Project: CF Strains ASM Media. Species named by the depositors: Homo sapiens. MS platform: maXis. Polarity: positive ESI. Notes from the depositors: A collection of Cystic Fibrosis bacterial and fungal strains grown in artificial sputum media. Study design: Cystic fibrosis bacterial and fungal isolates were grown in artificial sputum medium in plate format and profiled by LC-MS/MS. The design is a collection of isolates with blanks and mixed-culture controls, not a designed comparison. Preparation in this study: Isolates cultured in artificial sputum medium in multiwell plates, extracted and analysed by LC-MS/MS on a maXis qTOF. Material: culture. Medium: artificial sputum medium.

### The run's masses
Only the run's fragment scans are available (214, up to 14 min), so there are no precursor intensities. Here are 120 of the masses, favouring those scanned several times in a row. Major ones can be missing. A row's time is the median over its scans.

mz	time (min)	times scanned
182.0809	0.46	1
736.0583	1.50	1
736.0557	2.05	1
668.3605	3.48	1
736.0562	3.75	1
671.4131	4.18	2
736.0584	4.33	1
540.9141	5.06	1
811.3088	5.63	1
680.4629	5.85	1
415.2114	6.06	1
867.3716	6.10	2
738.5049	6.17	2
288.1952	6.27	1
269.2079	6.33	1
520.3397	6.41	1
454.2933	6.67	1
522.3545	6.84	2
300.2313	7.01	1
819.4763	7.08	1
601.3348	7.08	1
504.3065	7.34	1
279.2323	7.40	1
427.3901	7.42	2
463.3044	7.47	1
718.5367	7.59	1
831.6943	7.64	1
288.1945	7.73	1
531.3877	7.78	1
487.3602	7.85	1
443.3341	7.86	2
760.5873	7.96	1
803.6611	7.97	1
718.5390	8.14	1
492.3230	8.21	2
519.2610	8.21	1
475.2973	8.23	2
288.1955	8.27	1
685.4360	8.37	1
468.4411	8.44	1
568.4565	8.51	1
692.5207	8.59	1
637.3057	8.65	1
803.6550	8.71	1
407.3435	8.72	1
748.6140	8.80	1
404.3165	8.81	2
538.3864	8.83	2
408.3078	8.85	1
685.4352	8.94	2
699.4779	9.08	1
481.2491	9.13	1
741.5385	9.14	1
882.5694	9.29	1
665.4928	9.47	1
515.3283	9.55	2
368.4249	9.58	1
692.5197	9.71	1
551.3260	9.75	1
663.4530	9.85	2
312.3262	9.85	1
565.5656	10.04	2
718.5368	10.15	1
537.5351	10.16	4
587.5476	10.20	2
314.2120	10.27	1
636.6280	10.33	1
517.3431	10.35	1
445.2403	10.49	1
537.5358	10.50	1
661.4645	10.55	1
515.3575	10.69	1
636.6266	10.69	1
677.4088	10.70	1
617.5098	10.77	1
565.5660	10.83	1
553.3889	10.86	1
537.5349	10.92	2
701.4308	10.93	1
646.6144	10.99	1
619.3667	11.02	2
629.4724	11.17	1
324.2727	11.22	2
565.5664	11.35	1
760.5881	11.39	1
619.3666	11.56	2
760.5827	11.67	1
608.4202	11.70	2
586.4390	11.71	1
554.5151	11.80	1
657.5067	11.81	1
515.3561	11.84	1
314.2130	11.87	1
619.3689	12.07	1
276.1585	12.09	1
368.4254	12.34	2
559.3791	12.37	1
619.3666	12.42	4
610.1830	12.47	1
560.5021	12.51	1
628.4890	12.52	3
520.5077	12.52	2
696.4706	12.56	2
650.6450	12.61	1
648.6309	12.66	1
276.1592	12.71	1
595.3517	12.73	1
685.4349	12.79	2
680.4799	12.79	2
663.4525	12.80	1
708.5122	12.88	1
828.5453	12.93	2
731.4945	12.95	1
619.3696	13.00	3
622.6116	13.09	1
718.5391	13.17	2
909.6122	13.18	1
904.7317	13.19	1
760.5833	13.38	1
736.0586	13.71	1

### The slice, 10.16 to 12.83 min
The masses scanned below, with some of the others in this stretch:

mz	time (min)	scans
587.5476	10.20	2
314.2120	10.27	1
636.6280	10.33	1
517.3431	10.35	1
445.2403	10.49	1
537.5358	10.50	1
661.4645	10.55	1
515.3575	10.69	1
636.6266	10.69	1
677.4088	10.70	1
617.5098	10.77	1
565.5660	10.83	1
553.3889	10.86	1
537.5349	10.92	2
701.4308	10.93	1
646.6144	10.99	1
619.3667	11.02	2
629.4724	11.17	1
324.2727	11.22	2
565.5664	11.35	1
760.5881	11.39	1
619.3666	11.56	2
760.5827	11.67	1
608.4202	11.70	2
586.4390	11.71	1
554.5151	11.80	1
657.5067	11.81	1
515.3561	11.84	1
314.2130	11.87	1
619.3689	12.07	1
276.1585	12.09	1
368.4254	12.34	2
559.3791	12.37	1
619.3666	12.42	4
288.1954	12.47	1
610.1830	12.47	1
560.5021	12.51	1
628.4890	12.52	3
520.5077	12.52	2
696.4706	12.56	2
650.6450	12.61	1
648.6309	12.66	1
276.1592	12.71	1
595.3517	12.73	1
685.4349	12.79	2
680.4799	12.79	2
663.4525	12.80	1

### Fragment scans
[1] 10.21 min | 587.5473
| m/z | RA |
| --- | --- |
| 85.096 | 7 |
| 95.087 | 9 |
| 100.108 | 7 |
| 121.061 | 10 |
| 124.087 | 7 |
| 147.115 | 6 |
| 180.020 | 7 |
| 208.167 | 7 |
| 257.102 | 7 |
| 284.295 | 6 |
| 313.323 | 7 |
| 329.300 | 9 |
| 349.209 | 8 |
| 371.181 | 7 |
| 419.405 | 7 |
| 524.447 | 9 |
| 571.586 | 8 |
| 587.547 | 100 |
Best ion formula, uncertain: C36H72N2NaO2+. Another ion of the same compound would help confirm this.

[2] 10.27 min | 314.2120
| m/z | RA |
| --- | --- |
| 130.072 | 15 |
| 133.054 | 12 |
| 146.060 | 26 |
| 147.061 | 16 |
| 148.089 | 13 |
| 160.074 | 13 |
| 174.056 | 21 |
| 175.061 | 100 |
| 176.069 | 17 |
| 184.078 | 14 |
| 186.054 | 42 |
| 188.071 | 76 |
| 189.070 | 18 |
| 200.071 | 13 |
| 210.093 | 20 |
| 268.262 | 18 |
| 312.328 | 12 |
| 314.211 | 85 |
C20H28NO2+; most likely C20H27NO2 as [M+H]+. No structure assigned.
Peak assignments: 314.211 C20H28NO2+ precursor | 200.071 C12H10NO2+ | 188.071 C11H10NO2+ | 186.054 C11H8NO2+ | 176.069 C10H10NO2+ | 174.056 C10H8NO2+ | 146.060 C9H8NO+
Candidates for C20H27NO2 [M+H]+, with the chance of each: 1-hydroxy-2-[(Z)-undec-4-enyl]quinolin-4-one, CCCCCCC=CCCCc1cc(=O)c2ccccc2n1O (0.18) | 2-((Z)-undec-4'-enyl)-4-hydroxyquinoline N-oxide, CCCCCCC=CCCCc1cc(O)c2ccccc2[n+]1[O-] (0.04) | 1-methoxy-3-methyl-2-[(E)-non-2-enyl]quinolin-4-one, CCCCCCC=CCc1c(C)c(=O)c2ccccc2n1OC (0.03) | not listed (0.75)

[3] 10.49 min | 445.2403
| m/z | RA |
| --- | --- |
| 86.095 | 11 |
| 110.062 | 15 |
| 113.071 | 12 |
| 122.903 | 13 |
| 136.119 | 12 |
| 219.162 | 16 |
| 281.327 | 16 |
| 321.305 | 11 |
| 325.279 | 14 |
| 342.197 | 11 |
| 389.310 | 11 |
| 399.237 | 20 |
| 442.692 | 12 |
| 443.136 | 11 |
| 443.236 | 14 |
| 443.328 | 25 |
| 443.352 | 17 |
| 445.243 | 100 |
Mass differences fit CH2O2 to 399.237. Small ions: 113.071 C5H9N2O+.

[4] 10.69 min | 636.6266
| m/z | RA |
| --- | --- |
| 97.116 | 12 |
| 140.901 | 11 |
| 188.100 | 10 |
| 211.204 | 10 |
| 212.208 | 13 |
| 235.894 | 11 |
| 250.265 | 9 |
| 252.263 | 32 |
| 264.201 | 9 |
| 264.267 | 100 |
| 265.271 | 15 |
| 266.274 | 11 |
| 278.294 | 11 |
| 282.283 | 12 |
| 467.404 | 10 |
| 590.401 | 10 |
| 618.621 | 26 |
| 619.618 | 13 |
Likely the lipid Cer 41:1;O2 (C41H81NO3, [M+H]+).

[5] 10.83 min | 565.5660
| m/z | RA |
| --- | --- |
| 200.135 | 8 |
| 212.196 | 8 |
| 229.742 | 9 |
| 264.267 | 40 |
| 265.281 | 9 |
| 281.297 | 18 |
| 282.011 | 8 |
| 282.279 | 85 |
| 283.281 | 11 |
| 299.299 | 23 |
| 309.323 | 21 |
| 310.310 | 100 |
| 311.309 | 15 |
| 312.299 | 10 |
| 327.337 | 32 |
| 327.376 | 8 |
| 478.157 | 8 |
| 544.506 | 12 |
Best ion formula, uncertain: C36H73N2O2+.
Peak assignments: 327.376 C21H47N2+ | 327.337 C20H43N2O+ | 310.310 C20H40NO+ | 282.279 C18H36NO+ | 281.297 C18H37N2+ | 264.267 C18H34N+
Candidates for C36H72N2O2 [M+H]+, with the chance of each: N-[2-(hexadecanoylamino)ethyl]octadecanamide, CCCCCCCCCCCCCCCCCC(=O)NCCNC(=O)CCCCCCCCCCCCCCC (0.29) | N-[4-(hexadecanoylamino)butyl]hexadecanamide, CCCCCCCCCCCCCCCC(=O)NCCCCNC(=O)CCCCCCCCCCCCCCC (0.09) | not listed (0.62)

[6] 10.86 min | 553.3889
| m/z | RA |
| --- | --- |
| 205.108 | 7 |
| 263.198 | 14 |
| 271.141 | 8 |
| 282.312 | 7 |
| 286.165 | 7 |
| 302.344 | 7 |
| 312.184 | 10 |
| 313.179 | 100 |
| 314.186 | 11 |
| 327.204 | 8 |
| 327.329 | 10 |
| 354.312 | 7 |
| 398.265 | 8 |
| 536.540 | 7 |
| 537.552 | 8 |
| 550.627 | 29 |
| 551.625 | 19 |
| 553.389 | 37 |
[M+Na]+ of C33H54O5; a weak lead is vitamin e succinate, Cc1c(C)c2c(c(C)c1OC(=O)CCC(=O)O)CCC(C)(CCCC(C)CCCC(C)CCCC(C)C)O2 or something close to it. This scan alone may not settle the call.
Peak assignments: 553.389 C33H54NaO5+ precursor | 263.198 C15H28NaO2+ | 205.108 C9H17O5+

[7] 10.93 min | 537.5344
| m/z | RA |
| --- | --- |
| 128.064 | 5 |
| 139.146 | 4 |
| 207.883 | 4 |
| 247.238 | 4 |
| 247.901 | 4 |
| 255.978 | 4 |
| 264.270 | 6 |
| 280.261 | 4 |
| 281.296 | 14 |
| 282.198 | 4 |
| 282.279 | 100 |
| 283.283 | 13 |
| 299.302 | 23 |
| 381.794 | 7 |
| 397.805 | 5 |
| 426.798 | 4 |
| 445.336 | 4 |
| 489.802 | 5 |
C34H69N2O2+; most likely C34H68N2O2 as [M+H]+. No structure assigned.
Peak assignments: 282.279 C18H36NO+ | 281.296 C18H37N2+ | 264.270 C18H34N+
Candidates for C34H68N2O2 [M+H]+, with the chance of each: N-[2-(hexadecanoylamino)ethyl]hexadecanamide, CCCCCCCCCCCCCCCC(=O)NCCNC(=O)CCCCCCCCCCCCCCC (0.38) | 2-hexyl-N-[2-(2-hexyldecanoylamino)ethyl]decanamide, CCCCCCCCC(CCCCCC)C(=O)NCCNC(=O)C(CCCCCC)CCCCCCCC (0.04) | not listed (0.58)

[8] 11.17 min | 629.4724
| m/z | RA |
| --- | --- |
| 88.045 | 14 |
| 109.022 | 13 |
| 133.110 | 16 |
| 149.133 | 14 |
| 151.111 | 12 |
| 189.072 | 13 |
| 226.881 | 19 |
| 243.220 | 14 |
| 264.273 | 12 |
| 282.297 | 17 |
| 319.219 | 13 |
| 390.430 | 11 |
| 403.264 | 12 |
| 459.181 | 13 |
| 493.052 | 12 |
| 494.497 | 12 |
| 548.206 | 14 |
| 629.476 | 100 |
Best ion formula, uncertain: C37H66NaO6+. This scan alone may not settle the call. Some main peaks are unassigned, so the spectrum may be mixed.

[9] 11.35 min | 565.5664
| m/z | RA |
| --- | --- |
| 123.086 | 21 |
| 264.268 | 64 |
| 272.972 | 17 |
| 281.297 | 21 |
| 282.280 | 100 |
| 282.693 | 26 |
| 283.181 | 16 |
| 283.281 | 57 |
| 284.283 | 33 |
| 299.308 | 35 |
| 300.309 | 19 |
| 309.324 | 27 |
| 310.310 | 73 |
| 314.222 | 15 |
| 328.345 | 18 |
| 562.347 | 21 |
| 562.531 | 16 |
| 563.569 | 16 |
Best ion formula, uncertain: C36H73N2O2+. This scan alone may not settle the call. Some main peaks are unassigned, so the spectrum may be mixed.

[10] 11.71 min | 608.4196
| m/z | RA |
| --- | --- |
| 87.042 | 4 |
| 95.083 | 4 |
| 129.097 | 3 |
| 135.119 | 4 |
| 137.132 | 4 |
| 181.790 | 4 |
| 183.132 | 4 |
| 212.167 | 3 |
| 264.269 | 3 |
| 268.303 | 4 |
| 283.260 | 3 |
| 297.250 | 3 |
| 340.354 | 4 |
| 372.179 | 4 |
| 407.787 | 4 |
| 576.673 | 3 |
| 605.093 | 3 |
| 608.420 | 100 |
Best ion formula, uncertain: C38H55N3NaO2+. Another ion of the same compound would help confirm this.

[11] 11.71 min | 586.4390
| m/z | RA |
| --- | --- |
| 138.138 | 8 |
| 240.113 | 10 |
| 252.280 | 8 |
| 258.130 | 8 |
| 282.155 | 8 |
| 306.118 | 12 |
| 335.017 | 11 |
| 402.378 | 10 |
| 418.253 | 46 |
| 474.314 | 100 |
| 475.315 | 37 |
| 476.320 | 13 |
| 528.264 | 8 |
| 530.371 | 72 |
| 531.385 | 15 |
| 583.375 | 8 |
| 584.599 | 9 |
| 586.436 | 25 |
Best ion formula, uncertain: C38H56N3O2+. This scan alone may not settle the call.
Peak assignments: 586.436 C38H56N3O2+ precursor | 530.371 C34H48N3O2+ | 474.314 C30H40N3O2+ | 418.253 C26H32N3O2+ | 258.130 C19H16N+ | 240.113 C14H14N3O+

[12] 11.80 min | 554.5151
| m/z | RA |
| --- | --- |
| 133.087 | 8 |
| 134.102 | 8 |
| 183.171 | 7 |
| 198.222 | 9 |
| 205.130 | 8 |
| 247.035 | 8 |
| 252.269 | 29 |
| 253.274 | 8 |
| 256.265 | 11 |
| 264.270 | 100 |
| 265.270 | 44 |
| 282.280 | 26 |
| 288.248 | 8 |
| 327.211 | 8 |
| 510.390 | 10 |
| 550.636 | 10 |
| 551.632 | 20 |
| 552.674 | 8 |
Likely the lipid Cer 34:1;O3 (C34H67NO4, [M+H]+).
Peak assignments: 282.280 C18H36NO+ | 264.270 C18H34N+ | 256.265 C16H34NO+ | 252.269 C17H34N+ | 198.222 C13H28N+

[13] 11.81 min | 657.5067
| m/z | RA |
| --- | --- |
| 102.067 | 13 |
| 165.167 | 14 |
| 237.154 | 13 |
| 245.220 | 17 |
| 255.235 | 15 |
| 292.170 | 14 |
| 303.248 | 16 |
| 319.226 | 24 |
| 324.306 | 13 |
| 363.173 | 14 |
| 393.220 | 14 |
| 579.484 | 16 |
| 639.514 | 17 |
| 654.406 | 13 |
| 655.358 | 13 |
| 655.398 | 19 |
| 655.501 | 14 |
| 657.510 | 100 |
Best ion formula, uncertain: C39H70NaO6+. This scan alone may not settle the call. Some main peaks are unassigned, so the spectrum may be mixed.

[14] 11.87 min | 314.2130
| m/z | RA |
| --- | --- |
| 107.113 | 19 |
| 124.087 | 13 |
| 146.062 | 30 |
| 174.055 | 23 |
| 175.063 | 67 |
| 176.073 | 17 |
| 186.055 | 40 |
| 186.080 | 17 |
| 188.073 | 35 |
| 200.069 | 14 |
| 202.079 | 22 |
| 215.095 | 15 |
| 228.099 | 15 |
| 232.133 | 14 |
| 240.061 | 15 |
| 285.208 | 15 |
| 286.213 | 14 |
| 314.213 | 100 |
C20H28NO2+; most likely C20H27NO2 as [M+H]+. No structure assigned.

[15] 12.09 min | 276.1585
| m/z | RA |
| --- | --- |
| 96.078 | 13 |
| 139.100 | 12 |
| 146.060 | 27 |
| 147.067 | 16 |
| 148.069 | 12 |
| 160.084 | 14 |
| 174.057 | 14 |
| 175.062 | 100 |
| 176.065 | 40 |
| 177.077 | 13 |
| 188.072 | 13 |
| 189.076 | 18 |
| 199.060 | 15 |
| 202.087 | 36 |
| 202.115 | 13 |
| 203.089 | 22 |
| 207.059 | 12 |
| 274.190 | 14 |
C16H22NO3+; most likely C16H21NO3 as [M+H]+. No structure assigned.

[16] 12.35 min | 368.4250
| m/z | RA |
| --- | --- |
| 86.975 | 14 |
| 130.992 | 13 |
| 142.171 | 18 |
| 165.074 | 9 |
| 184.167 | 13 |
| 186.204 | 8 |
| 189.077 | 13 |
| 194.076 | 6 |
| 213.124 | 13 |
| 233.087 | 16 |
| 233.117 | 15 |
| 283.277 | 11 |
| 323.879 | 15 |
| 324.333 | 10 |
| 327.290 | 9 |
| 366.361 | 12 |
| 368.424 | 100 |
Best ion formula, uncertain: C25H54N+. Some main peaks are unassigned, so the spectrum may be mixed.

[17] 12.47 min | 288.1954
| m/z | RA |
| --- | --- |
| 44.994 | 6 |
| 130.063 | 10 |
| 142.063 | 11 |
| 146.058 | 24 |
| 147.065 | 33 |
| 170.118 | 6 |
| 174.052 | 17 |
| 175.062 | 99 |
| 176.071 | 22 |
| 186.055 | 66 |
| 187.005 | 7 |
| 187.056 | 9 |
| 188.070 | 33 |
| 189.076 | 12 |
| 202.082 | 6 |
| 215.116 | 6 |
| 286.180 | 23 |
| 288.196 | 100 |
Ion formula C18H26NO2+; adduct and structure open. This scan alone may not settle the call.

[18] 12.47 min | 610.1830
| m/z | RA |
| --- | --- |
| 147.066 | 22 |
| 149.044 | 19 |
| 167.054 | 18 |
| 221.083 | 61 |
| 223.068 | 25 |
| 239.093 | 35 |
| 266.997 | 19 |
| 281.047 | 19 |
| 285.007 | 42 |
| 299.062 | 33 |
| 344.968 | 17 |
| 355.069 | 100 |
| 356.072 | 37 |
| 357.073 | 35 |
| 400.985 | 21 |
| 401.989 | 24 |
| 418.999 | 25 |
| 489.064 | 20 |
Likely siloxane background ion. This scan alone may not settle the call.

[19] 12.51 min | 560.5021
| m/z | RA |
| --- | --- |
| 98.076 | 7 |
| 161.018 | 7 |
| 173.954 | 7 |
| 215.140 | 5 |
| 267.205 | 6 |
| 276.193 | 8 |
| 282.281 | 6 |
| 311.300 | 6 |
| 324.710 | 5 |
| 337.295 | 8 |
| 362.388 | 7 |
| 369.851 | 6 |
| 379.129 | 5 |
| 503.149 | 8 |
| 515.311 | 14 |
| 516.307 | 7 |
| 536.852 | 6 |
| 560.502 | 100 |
Ion formula C34H67NNaO3+; adduct and structure open. Another ion of the same compound would help confirm this.

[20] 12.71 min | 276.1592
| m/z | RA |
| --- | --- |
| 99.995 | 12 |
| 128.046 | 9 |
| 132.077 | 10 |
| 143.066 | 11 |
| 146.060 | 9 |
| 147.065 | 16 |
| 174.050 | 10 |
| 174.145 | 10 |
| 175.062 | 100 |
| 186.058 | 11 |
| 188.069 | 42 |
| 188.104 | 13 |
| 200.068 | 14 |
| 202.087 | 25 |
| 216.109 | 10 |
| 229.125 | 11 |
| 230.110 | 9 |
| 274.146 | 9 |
C16H22NO3+; most likely C16H21NO3 as [M+H]+. No structure assigned.

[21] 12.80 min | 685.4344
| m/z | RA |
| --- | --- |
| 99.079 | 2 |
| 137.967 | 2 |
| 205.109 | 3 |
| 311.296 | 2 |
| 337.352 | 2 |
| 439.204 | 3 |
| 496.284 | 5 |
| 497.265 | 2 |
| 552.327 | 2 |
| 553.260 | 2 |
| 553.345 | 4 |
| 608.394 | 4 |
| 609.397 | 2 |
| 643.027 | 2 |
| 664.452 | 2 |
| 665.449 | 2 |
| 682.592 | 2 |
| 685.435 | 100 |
Best ion formula, uncertain: C42H63NaO4P+. Another ion of the same compound would help confirm this.

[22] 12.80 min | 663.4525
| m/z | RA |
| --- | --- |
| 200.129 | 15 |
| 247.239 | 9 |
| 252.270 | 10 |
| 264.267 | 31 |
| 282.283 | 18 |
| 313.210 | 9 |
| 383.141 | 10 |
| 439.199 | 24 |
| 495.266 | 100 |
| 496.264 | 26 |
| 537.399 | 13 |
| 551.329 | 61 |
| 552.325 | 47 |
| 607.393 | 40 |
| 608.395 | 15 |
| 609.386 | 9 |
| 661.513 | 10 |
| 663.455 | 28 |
[M+H]+ of C42H63O4P; best candidate, uncertain: Tris(2,4-di-tert-butylphenyl)phosphate, CC(C)(C)c1ccc(OP(=O)(Oc2ccc(C(C)(C)C)cc2C(C)(C)C)Oc2ccc(C(C)(C)C)cc2C(C)(C)C)c(C(C)(C)C)c1. Class: Organic phosphoric acids and derivatives.
Peak assignments: 663.455 C42H64O4P+ precursor | 607.393 C38H56O4P+ | 551.329 C34H48O4P+ | 495.266 C30H40O4P+ | 383.141 C22H24O4P+
Candidates for C42H63O4P [M+H]+, with the chance of each: Tris(2,4-di-tert-butylphenyl)phosphate, CC(C)(C)c1ccc(OP(=O)(Oc2ccc(C(C)(C)C)cc2C(C)(C)C)Oc2ccc(C(C)(C)C)cc2C(C)(C)C)c(C(C)(C)C)c1 (0.52) | tris(2,6-ditert-butylphenyl) phosphate, CC(C)(C)c1cccc(C(C)(C)C)c1OP(=O)(Oc1c(C(C)(C)C)cccc1C(C)(C)C)Oc1c(C(C)(C)C)cccc1C(C)(C)C (0.09) | tris(2,3-ditert-butylphenyl) phosphate, CC(C)(C)c1cccc(OP(=O)(Oc2cccc(C(C)(C)C)c2C(C)(C)C)Oc2cccc(C(C)(C)C)c2C(C)(C)C)c1C(C)(C)C (0.03) | not listed (0.36)

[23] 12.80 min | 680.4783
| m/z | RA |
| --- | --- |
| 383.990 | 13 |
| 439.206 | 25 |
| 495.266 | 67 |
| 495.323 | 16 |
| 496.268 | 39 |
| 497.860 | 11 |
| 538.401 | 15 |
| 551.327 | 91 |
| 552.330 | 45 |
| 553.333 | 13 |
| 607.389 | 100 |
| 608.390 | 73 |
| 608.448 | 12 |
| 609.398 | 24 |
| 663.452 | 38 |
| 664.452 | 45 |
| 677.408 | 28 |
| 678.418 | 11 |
Comes out with scan 22, and together they fit one molecule, C42H63O4P, as [M+H]+ there and [M+NH4]+ here. That would make the ion C42H67NO4P+.
Peak assignments: 664.452 C41H63NO4P+ | 663.452 C42H64O4P+ | 608.390 C37H55NO4P+ | 607.389 C38H56O4P+ | 551.327 C34H48O4P+ | 538.401 C31H57NO4P+ | 495.266 C30H40O4P+ | 439.206 C26H32O4P+

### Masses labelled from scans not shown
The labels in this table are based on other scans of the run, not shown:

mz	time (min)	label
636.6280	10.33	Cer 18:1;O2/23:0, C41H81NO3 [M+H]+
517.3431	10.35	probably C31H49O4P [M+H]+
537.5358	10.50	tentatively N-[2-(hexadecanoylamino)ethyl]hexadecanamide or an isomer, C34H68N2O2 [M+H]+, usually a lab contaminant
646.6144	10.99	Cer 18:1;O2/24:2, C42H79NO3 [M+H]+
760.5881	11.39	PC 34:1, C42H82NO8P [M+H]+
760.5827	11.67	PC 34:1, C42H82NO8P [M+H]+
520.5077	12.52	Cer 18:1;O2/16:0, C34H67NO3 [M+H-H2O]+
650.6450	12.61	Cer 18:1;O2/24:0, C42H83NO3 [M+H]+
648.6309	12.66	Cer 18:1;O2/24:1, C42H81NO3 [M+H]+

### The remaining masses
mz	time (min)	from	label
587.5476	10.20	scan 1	tentatively C36H72N2NaO2+
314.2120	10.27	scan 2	probably C20H27NO2 [M+H]+
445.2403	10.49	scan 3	unknown
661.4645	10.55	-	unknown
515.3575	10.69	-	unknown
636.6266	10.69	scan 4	likely Cer 41:1;O2, C41H81NO3 [M+H]+
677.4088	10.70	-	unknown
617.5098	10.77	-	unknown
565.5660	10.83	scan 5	tentatively C36H73N2O2+
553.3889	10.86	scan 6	tentatively vitamin e succinate or an isomer, C33H54O5 [M+Na]+
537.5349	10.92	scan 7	probably C34H68N2O2 [M+H]+
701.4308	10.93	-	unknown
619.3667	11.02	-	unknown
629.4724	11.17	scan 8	tentatively C37H66NaO6+ (the spectrum may be mixed)
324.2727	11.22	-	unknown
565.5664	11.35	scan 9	tentatively C36H73N2O2+ (the spectrum may be mixed)
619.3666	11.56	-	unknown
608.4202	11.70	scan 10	tentatively C38H55N3NaO2+
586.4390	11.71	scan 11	tentatively C38H56N3O2+
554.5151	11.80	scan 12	likely Cer 34:1;O3, C34H67NO4 [M+H]+
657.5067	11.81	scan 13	tentatively C39H70NaO6+ (the spectrum may be mixed)
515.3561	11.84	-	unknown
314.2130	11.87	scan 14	probably C20H27NO2 [M+H]+
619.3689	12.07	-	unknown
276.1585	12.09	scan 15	probably C16H21NO3 [M+H]+
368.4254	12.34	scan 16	tentatively C25H54N+ (the spectrum may be mixed)
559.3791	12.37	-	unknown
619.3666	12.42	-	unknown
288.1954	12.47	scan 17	probably C18H26NO2+
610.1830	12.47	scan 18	probably a siloxane background ion
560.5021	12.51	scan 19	probably C34H67NNaO3+
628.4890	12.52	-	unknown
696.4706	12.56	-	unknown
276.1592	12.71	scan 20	probably C16H21NO3 [M+H]+
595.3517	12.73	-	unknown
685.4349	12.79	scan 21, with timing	probably [M+Na]+ of the molecule that gives 663.4525 (tentatively Tris(2,4-di-tert-butylphenyl)phosphate), usually a lab contaminant
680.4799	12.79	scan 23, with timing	probably [M+NH4]+ of the molecule that gives 663.4525 (tentatively Tris(2,4-di-tert-butylphenyl)phosphate), usually a lab contaminant
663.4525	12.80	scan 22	tentatively Tris(2,4-di-tert-butylphenyl)phosphate, C42H63O4P [M+H]+, usually a lab contaminant

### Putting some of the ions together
- At 12.80 min, 3 masses probably come from one molecule, tentatively Tris(2,4-di-tert-butylphenyl)phosphate (C42H63O4P), usually a lab contaminant: 663.4525 [M+H]+, 685.4349 [M+Na]+ and 680.4799 [M+NH4]+.